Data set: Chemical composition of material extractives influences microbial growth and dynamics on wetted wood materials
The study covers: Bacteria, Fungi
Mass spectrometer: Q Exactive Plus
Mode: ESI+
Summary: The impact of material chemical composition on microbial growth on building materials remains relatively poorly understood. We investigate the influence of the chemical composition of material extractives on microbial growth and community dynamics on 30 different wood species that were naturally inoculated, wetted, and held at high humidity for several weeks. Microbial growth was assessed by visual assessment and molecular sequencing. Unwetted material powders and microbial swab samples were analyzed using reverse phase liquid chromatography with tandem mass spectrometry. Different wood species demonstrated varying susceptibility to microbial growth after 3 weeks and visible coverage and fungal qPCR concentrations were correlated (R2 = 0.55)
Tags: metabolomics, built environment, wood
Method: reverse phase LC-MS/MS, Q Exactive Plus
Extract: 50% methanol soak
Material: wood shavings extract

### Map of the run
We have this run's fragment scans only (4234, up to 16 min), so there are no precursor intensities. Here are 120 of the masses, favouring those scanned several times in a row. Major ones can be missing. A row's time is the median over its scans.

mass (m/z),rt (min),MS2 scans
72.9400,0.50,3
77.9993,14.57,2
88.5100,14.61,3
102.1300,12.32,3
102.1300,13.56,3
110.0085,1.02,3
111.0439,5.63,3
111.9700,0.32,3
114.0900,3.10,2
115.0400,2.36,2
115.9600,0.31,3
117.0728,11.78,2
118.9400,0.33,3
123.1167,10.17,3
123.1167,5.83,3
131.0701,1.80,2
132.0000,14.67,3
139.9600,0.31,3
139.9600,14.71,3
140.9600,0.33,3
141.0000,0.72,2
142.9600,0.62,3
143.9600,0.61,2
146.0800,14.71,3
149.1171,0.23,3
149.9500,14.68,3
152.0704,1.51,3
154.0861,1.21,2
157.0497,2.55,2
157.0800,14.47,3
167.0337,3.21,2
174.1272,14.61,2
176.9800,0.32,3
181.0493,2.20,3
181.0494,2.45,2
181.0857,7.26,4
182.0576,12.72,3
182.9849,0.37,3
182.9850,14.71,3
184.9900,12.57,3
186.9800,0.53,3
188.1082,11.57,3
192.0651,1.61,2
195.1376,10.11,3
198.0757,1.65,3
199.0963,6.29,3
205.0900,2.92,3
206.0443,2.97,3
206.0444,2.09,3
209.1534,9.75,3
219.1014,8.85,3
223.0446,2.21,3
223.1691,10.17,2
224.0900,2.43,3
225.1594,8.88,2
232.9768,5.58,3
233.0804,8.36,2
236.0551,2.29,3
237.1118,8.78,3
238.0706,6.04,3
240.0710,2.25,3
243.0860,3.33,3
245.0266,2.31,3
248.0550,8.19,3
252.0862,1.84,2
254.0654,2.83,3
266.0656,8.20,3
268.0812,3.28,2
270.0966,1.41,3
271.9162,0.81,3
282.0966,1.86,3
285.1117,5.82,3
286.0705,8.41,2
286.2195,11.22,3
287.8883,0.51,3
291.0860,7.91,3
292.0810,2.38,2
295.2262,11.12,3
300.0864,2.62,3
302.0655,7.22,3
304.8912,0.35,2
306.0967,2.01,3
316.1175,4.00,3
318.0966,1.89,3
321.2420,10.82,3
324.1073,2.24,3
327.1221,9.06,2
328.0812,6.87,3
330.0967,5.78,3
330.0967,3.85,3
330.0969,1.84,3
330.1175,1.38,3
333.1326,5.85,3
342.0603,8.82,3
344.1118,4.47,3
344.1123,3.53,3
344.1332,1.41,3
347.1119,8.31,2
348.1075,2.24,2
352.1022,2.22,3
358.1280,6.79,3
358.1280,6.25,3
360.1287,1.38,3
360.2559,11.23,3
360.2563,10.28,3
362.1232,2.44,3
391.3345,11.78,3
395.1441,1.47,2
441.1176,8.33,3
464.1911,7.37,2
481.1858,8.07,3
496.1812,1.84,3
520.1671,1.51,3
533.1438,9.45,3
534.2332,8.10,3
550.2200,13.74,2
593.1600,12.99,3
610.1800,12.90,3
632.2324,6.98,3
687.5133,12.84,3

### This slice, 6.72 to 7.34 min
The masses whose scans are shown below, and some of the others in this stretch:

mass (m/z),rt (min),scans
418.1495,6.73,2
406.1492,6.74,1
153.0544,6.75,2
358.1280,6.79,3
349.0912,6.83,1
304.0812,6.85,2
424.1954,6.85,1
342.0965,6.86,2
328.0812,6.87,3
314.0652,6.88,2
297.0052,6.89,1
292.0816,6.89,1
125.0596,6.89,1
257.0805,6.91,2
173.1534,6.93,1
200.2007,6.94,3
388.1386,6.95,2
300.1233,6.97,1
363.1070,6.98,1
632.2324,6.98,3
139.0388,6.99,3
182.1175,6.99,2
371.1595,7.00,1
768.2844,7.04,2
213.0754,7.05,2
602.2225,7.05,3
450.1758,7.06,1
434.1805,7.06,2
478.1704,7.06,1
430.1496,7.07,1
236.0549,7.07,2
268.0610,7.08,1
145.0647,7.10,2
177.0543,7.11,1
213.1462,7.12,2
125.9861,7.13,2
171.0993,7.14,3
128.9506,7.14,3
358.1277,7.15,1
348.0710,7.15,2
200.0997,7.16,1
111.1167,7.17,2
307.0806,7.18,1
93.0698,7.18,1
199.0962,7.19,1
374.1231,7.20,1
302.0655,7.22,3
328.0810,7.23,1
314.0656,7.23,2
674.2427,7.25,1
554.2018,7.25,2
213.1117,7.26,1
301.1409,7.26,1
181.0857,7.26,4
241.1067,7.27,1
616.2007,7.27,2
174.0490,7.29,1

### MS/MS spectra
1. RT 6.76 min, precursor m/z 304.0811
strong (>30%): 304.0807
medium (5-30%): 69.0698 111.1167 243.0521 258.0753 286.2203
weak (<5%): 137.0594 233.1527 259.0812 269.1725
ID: Tentative composition C15H14NO6+.
Peak assignments:
- 304.0807: C15H14NO6+ (precursor)
- 258.0753: C14H12NO4+ (loss of CH2O2)
- 243.0521: C13H9NO4+•
- 137.0594: C8H9O2+ (loss of C7H5NO4)
- 69.0698: C5H9+

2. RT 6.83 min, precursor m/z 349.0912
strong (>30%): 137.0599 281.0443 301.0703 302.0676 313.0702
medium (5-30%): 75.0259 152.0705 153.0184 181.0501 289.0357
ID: Ion C17H17O8+, likely [M+H]+ of C17H16O8; structure open.
Peak assignments:
- 313.0702: C17H13O6+ (loss of 2 H2O)
- 301.0703: C16H13O6+ (loss of CH4O2)
- 281.0443: C16H9O5+
- 181.0501: C9H9O4+ (loss of C8H8O4)
- 153.0184: C7H5O4+ (loss of C10H12O4)
- 137.0599: C8H9O2+

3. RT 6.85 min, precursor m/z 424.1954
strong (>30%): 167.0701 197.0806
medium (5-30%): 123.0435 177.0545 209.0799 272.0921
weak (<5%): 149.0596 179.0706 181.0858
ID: Ion C21H30NO8+, likely [M+NH4]+ of C21H26O8; structure open.
Peak assignments:
- 209.0799: C11H13O4+
- 197.0806: C10H13O4+
- 181.0858: C10H13O3+
- 179.0706: C10H11O3+
- 177.0545: C10H9O3+
- 167.0701: C9H11O3+
- 149.0596: C9H9O2+
- 123.0435: C7H7O2+

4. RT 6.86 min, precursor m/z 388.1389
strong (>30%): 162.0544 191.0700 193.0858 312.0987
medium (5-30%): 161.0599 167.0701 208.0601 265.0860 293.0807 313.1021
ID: Ion C20H22NO7+, likely [M+H]+ of C20H21NO7; structure open.
Peak assignments:
- 312.0987: C18H16O5+•
- 293.0807: C18H13O4+
- 265.0860: C17H13O3+ (loss of C3H9NO4)
- 208.0601: C10H10NO4+ (loss of C10H12O3)
- 193.0858: C11H13O3+ (loss of C9H9NO4)
- 191.0700: C11H11O3+ (loss of C9H11NO4)
- 167.0701: C9H11O3+
- 162.0544: C9H8NO2+
- 161.0599: C10H9O2+

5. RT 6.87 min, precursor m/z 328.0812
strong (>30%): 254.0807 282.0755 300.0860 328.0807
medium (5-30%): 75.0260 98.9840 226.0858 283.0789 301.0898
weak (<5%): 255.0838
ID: Ion C17H14NO6+, likely [M+H]+ of C17H13NO6; structure open.
Candidates for C17H13NO6 [M+H]+, with the chance of each:
- O=C(O)c1cc2cc(O)c(O)cc2c(Cc2ccc(O)c(O)c2)n1, p=23%
- O=C(O)c1cc(Cc2ccc(O)c(O)c2)c2cc(O)c(O)cc2n1, p=3%
- none of these, p=74%
Peak assignments:
- 328.0807: C17H14NO6+ (precursor)
- 300.0860: C16H14NO5+ (loss of CO)
- 282.0755: C16H12NO4+ (loss of CH2O2)
- 254.0807: C15H12NO3+ (loss of C2H2O3)
- 226.0858: C14H12NO2+ (loss of C3H2O4)

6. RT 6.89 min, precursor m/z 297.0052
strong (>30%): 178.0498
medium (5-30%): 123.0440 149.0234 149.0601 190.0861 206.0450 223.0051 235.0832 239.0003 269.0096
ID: Tentative composition C10H12NaO5P2+. A better scan would help confirm this. Much of the strong signal is not assigned to this ion.

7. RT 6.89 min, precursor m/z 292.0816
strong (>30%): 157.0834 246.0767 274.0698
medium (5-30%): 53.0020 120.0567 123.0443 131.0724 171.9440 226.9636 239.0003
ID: Tentative composition C14H14NO6+. Much of the strong signal is not assigned to this ion.

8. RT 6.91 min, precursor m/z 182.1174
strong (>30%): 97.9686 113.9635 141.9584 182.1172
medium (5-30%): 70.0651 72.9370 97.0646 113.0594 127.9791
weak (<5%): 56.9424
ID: Tentative composition C10H16NO2+. The call may need more than this one scan. Much of the strong signal is not assigned to this ion.

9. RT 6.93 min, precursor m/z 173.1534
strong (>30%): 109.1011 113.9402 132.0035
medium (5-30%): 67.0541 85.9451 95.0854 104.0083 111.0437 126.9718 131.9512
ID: Ion C10H21O2+, likely [M+H]+ of C10H20O2; structure open. Much of the strong signal is not assigned to this ion.

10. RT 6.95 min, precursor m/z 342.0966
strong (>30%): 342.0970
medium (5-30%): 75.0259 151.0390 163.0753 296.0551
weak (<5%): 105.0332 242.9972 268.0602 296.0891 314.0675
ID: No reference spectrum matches. Candidate ion formulas, none certain: C10H20N3O8S+, score 0.16. Neutral losses: C2H6O to 296.0551.

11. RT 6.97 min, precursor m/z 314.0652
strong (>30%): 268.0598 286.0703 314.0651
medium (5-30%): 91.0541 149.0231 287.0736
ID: Ion C16H12NO6+, likely [M+H]+ of C16H11NO6; structure open.
Peak assignments:
- 314.0651: C16H12NO6+ (precursor)
- 286.0703: C15H12NO5+ (loss of CO)
- 268.0598: C15H10NO4+ (loss of CH2O2)
- 149.0231: C8H5O3+ (loss of C8H7NO3)
- 91.0541: C7H7+

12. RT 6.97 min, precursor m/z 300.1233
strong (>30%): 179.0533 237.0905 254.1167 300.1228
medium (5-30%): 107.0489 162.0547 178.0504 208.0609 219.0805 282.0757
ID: [M+H]+ of C17H17NO4; a weak lead is O=C(O)C1Cc2cc(O)c(O)cc2C(Cc2ccccc2)N1 or something close to it.
Candidates for C17H17NO4 [M+H]+, with the chance of each:
- O=C(O)C1Cc2cc(O)c(O)cc2C(Cc2ccccc2)N1, p=35%
- O=C(O)C1Cc2c(ccc(O)c2OCc2ccccc2)CN1, p=4%
- none of these, p=61%
Peak assignments:
- 300.1228: C17H18NO4+ (precursor)
- 254.1167: C16H16NO2+ (loss of CH2O2)
- 237.0905: C16H13O2+ (loss of CH5NO2)
- 219.0805: C16H11O+
- 208.0609: C10H10NO4+ (loss of C7H8)
- 178.0504: C9H8NO3+ (loss of C8H10O)
- 162.0547: C9H8NO2+ (loss of C8H10O2)
- 107.0489: C7H7O+ (loss of C10H11NO3)

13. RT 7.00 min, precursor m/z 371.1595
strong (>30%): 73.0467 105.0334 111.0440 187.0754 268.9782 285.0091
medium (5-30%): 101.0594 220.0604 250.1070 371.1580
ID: Tentative composition C20H23N2O5+.
Peak assignments:
- 371.1580: C20H23N2O5+ (precursor)
- 250.1070: C13H16NO4+ (loss of C7H7NO)
- 220.0604: C11H10NO4+ (loss of C9H13NO)
- 187.0754: C12H11O2+ (loss of C8H12N2O3)
- 111.0440: C6H7O2+
- 105.0334: C7H5O+
- 101.0594: C5H9O2+

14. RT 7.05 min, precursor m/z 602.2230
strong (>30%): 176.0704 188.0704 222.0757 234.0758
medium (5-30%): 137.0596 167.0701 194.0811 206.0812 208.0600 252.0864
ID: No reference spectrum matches. Candidate ion formulas, none certain: C30H36NO12+, score 0.42.

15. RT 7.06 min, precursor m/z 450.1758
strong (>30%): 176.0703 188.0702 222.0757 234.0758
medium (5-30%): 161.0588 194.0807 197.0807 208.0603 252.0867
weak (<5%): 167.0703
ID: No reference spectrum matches. Candidate ion formulas, none certain: C22H28NO9+, score 0.63. The first would be C22H24O9 as [M+NH4]+. Under C22H28NO9+: fragments: 252.0867 C12H14NO5+, 234.0758 C12H12NO4+, 222.0757 C11H12NO4+, 208.0603 C10H10NO4+, 197.0807 C10H13O4+, 194.0807 C10H12NO3+, 188.0702 C11H10NO2+, 176.0703 C10H10NO2+, 167.0703 C9H11O3+, 161.0588 C10H9O2+.

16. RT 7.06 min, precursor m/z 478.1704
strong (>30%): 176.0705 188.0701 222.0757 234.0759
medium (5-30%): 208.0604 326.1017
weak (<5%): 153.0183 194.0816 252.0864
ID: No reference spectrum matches. Candidate ion formulas, none certain: C23H28NO10+, score 0.84. The first would be C23H24O10 as [M+NH4]+. Under C23H28NO10+: fragment formulas: 326.1017 C18H16NO5+, 252.0864 C12H14NO5+, 234.0759 C12H12NO4+, 222.0757 C11H12NO4+, 208.0604 C10H10NO4+, 194.0816 C10H12NO3+, 188.0701 C11H10NO2+, 176.0705 C10H10NO2+, 153.0183 C7H5O4+.

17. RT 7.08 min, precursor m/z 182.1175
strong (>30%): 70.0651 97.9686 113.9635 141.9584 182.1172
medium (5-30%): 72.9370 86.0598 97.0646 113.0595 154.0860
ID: Tentative composition C10H16NO2+. This ion alone may not settle the call. Much of the strong signal is not assigned to this ion.

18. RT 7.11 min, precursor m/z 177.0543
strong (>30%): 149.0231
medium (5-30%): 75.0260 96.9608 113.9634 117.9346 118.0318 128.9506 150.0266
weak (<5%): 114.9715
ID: Likely Monoethyl phthalate, CCOC(=O)c1ccccc1C(=O)O or a close isomer (C10H10O4, [M+H-H2O]+).
Candidates for C10H10O4 [M+H-H2O]+, with the chance of each:
- Monoethyl phthalate, CCOC(=O)c1ccccc1C(=O)O, p=26%
- none of these, p=74%
Peak assignments:
- 149.0231: C8H5O3+ (loss of C2H4)

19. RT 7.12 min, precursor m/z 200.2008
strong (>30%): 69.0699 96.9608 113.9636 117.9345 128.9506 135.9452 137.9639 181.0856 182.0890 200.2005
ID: Tentative composition C12H26NO+. A better scan would help confirm this. Much of the strong signal is not assigned to this ion.

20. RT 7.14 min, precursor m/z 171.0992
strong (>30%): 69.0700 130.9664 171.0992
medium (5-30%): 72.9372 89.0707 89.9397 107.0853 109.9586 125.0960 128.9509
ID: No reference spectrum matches. No confident formula.

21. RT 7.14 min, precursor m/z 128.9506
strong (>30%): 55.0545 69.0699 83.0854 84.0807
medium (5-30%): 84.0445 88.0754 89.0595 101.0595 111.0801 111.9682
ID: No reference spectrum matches. No confident formula.

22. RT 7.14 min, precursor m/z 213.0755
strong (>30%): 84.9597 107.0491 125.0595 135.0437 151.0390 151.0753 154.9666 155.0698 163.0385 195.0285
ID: Ion C10H13O5+, likely [M+H]+ of C10H12O5; structure open.
Peak assignments:
- 163.0385: C9H7O3+
- 155.0698: C8H11O3+ (loss of C2H2O2)
- 151.0753: C9H11O2+ (loss of CH2O3)
- 151.0390: C8H7O3+ (loss of C2H6O2)
- 135.0437: C8H7O2+ (loss of C2H6O3)
- 125.0595: C7H9O2+ (loss of C3H4O3)
- 107.0491: C7H7O+ (loss of C3H6O4)

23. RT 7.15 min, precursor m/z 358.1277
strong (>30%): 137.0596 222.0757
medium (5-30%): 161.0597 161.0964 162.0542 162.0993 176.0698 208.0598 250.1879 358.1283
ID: Ion C19H20NO6+, likely [M+H]+ of C19H19NO6; structure open.
Peak assignments:
- 358.1283: C19H20NO6+ (precursor)
- 222.0757: C11H12NO4+ (loss of C8H8O2)
- 208.0598: C10H10NO4+ (loss of C9H10O2)
- 176.0698: C10H10NO2+ (loss of C9H10O4)
- 162.0542: C9H8NO2+ (loss of C10H12O4)
- 161.0964: C11H13O+ (loss of C8H7NO5)
- 161.0597: C10H9O2+ (loss of C9H11NO4)
- 137.0596: C8H9O2+

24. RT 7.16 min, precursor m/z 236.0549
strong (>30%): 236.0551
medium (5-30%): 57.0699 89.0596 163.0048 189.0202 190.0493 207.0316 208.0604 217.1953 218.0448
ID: Ion C11H10NO5+, likely [M+H]+ of C11H9NO5; structure open.

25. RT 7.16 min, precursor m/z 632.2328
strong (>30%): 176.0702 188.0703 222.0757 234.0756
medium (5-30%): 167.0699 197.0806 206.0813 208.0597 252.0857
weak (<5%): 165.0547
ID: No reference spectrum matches. Candidate ion formulas, none certain: C31H38NO13+, score 0.46.

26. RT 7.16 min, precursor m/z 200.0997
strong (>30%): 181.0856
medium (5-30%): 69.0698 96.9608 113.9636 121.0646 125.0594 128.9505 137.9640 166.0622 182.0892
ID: Ion C10H15O4+, likely [M+H]+ of C10H14O4; structure open. The selected precursor is its M+1 isotope peak.

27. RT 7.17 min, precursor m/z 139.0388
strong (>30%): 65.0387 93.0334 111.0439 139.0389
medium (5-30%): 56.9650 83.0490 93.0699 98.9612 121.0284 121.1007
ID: Tentatively 3,4-Dihydroxybenzaldehyde, O=Cc1ccc(O)c(O)c1 (C7H6O3, [M+H]+).
Candidates for C7H6O3 [M+H]+, with the chance of each:
- 3,4-Dihydroxybenzaldehyde, O=Cc1ccc(O)c(O)c1, p=60%
- 2,3-Dihydroxybenzaldehyde, O=Cc1cccc(O)c1O, p=6%
- 2,5-Dihydroxybenzaldehyde, O=Cc1cc(O)ccc1O, p=4%
- none of these, p=30%
Peak assignments:
- 139.0389: C7H7O3+ (precursor)
- 121.0284: C7H5O2+ (loss of H2O)
- 111.0439: C6H7O2+ (loss of CO)
- 93.0334: C6H5O+ (loss of CH2O2)
- 83.0490: C5H7O+ (loss of C2O2)
- 65.0387: C5H5+ (loss of C2H2O3)

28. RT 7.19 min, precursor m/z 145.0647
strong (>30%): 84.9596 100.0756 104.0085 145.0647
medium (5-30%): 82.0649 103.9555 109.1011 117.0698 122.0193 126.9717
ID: Ion formula C10H9O+; adduct and structure open. This ion alone may not settle the call. Much of the strong signal is not assigned to this ion.

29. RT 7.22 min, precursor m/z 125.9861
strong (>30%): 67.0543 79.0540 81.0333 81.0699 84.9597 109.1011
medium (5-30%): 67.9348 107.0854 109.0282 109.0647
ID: Reads as calcium adduct ion (CaC3H4NO2+). A better scan would help confirm this.

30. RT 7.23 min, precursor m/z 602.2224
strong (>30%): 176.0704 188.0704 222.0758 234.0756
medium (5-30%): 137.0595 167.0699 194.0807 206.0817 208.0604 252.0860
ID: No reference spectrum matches. Candidate ion formulas, none certain: C30H36NO12+, score 0.50.

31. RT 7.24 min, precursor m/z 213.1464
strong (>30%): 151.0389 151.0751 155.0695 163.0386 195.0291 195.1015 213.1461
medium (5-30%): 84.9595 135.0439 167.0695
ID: Ion formula C10H22NaO3+; adduct and structure open. This ion alone may not settle the call. Much of the strong signal is not assigned to this ion.

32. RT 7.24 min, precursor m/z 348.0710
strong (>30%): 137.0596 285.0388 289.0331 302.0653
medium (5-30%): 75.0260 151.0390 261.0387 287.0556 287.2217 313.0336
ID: Ion formula C16H14NO8+; adduct and structure open.
Peak assignments:
- 313.0336: C16H9O7+ (loss of H2O + NH3)
- 302.0653: C15H12NO6+ (loss of CH2O2)
- 289.0331: C14H9O7+ (loss of C2H5NO)
- 287.0556: C15H11O6+ (loss of CH3NO2)
- 285.0388: C15H9O6+ (loss of CH5NO2)
- 261.0387: C13H9O6+ (loss of C3H5NO2)
- 151.0390: C8H7O3+ (loss of C8H7NO5)
- 137.0596: C8H9O2+

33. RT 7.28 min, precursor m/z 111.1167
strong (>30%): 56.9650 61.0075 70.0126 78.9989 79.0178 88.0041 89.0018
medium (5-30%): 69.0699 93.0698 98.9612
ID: Tentative composition C8H15+. Possibly formed in the source. Much of the strong signal is not assigned to this ion.

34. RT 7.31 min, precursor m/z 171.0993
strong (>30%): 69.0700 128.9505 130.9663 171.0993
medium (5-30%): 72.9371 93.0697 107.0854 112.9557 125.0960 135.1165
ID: Tentative composition C7H16NaO3+. This ion alone may not settle the call. Much of the strong signal is not assigned to this ion.

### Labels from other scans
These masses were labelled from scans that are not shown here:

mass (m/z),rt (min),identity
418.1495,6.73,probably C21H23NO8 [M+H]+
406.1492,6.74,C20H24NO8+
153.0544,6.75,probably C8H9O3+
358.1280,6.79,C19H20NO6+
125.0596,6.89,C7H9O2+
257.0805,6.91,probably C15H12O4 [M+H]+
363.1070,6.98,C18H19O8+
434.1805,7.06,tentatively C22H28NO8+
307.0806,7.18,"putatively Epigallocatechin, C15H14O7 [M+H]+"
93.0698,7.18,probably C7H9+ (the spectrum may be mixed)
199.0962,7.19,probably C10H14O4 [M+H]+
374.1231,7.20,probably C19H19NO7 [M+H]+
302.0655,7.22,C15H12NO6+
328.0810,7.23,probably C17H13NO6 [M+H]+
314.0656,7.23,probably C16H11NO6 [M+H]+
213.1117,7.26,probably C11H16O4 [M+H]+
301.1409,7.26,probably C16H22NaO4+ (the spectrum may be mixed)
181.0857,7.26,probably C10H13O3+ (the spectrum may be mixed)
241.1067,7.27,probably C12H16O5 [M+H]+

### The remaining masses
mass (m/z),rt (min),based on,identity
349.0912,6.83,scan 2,probably C17H16O8 [M+H]+
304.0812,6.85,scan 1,tentatively C15H14NO6+
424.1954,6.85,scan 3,probably C21H26O8 [M+NH4]+
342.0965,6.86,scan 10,unassigned
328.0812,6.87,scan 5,probably C17H13NO6 [M+H]+
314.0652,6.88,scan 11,probably C16H11NO6 [M+H]+
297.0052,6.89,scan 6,tentatively C10H12NaO5P2+ (the spectrum may be mixed)
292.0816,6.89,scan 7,tentatively C14H14NO6+ (the spectrum may be mixed)
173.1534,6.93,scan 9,probably C10H20O2 [M+H]+ (the spectrum may be mixed)
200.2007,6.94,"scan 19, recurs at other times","tentatively C12H26NO+ (the spectrum may be mixed) (perhaps background, or a peak's tail)"
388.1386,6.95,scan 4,probably C20H21NO7 [M+H]+
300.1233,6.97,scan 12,"tentatively O=C(O)C1Cc2cc(O)c(O)cc2C(Cc2ccccc2)N1 or an isomer, C17H17NO4 [M+H]+"
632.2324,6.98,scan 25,unassigned
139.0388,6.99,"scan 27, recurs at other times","tentatively 3,4-Dihydroxybenzaldehyde, C7H6O3 [M+H]+ (perhaps background, or a peak's tail)"
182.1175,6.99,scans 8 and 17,tentatively C10H16NO2+ (the spectrum may be mixed)
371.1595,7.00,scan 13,tentatively C20H23N2O5+
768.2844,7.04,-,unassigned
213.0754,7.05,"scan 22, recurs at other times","probably C10H12O5 [M+H]+ (perhaps background, or a peak's tail)"
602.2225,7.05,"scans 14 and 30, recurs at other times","unassigned (perhaps background, or a peak's tail)"
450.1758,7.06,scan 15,unassigned
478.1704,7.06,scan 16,unassigned
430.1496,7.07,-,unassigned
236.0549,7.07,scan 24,probably C11H9NO5 [M+H]+
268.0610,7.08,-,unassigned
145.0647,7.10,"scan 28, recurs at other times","probably C10H9O+ (the spectrum may be mixed) (perhaps background, or a peak's tail)"
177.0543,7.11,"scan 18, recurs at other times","likely Monoethyl phthalate or an isomer, C10H10O4 [M+H-H2O]+, usually a lab contaminant (perhaps background, or a peak's tail)"
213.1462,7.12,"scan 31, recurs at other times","probably C10H22NaO3+ (the spectrum may be mixed) (perhaps background, or a peak's tail)"
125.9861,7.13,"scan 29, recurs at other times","probably a calcium adduct ion (perhaps background, or a peak's tail)"
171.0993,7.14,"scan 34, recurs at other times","tentatively C7H16NaO3+ (the spectrum may be mixed) (perhaps background, or a peak's tail)"
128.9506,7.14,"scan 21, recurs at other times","unassigned (perhaps background, or a peak's tail)"
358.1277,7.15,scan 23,probably C19H19NO6 [M+H]+
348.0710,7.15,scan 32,C16H14NO8+
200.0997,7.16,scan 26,perhaps an isotope peak of C10H15O4+
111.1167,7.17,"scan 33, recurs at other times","tentatively C8H15+ (the spectrum may be mixed) (perhaps background, or a peak's tail)"
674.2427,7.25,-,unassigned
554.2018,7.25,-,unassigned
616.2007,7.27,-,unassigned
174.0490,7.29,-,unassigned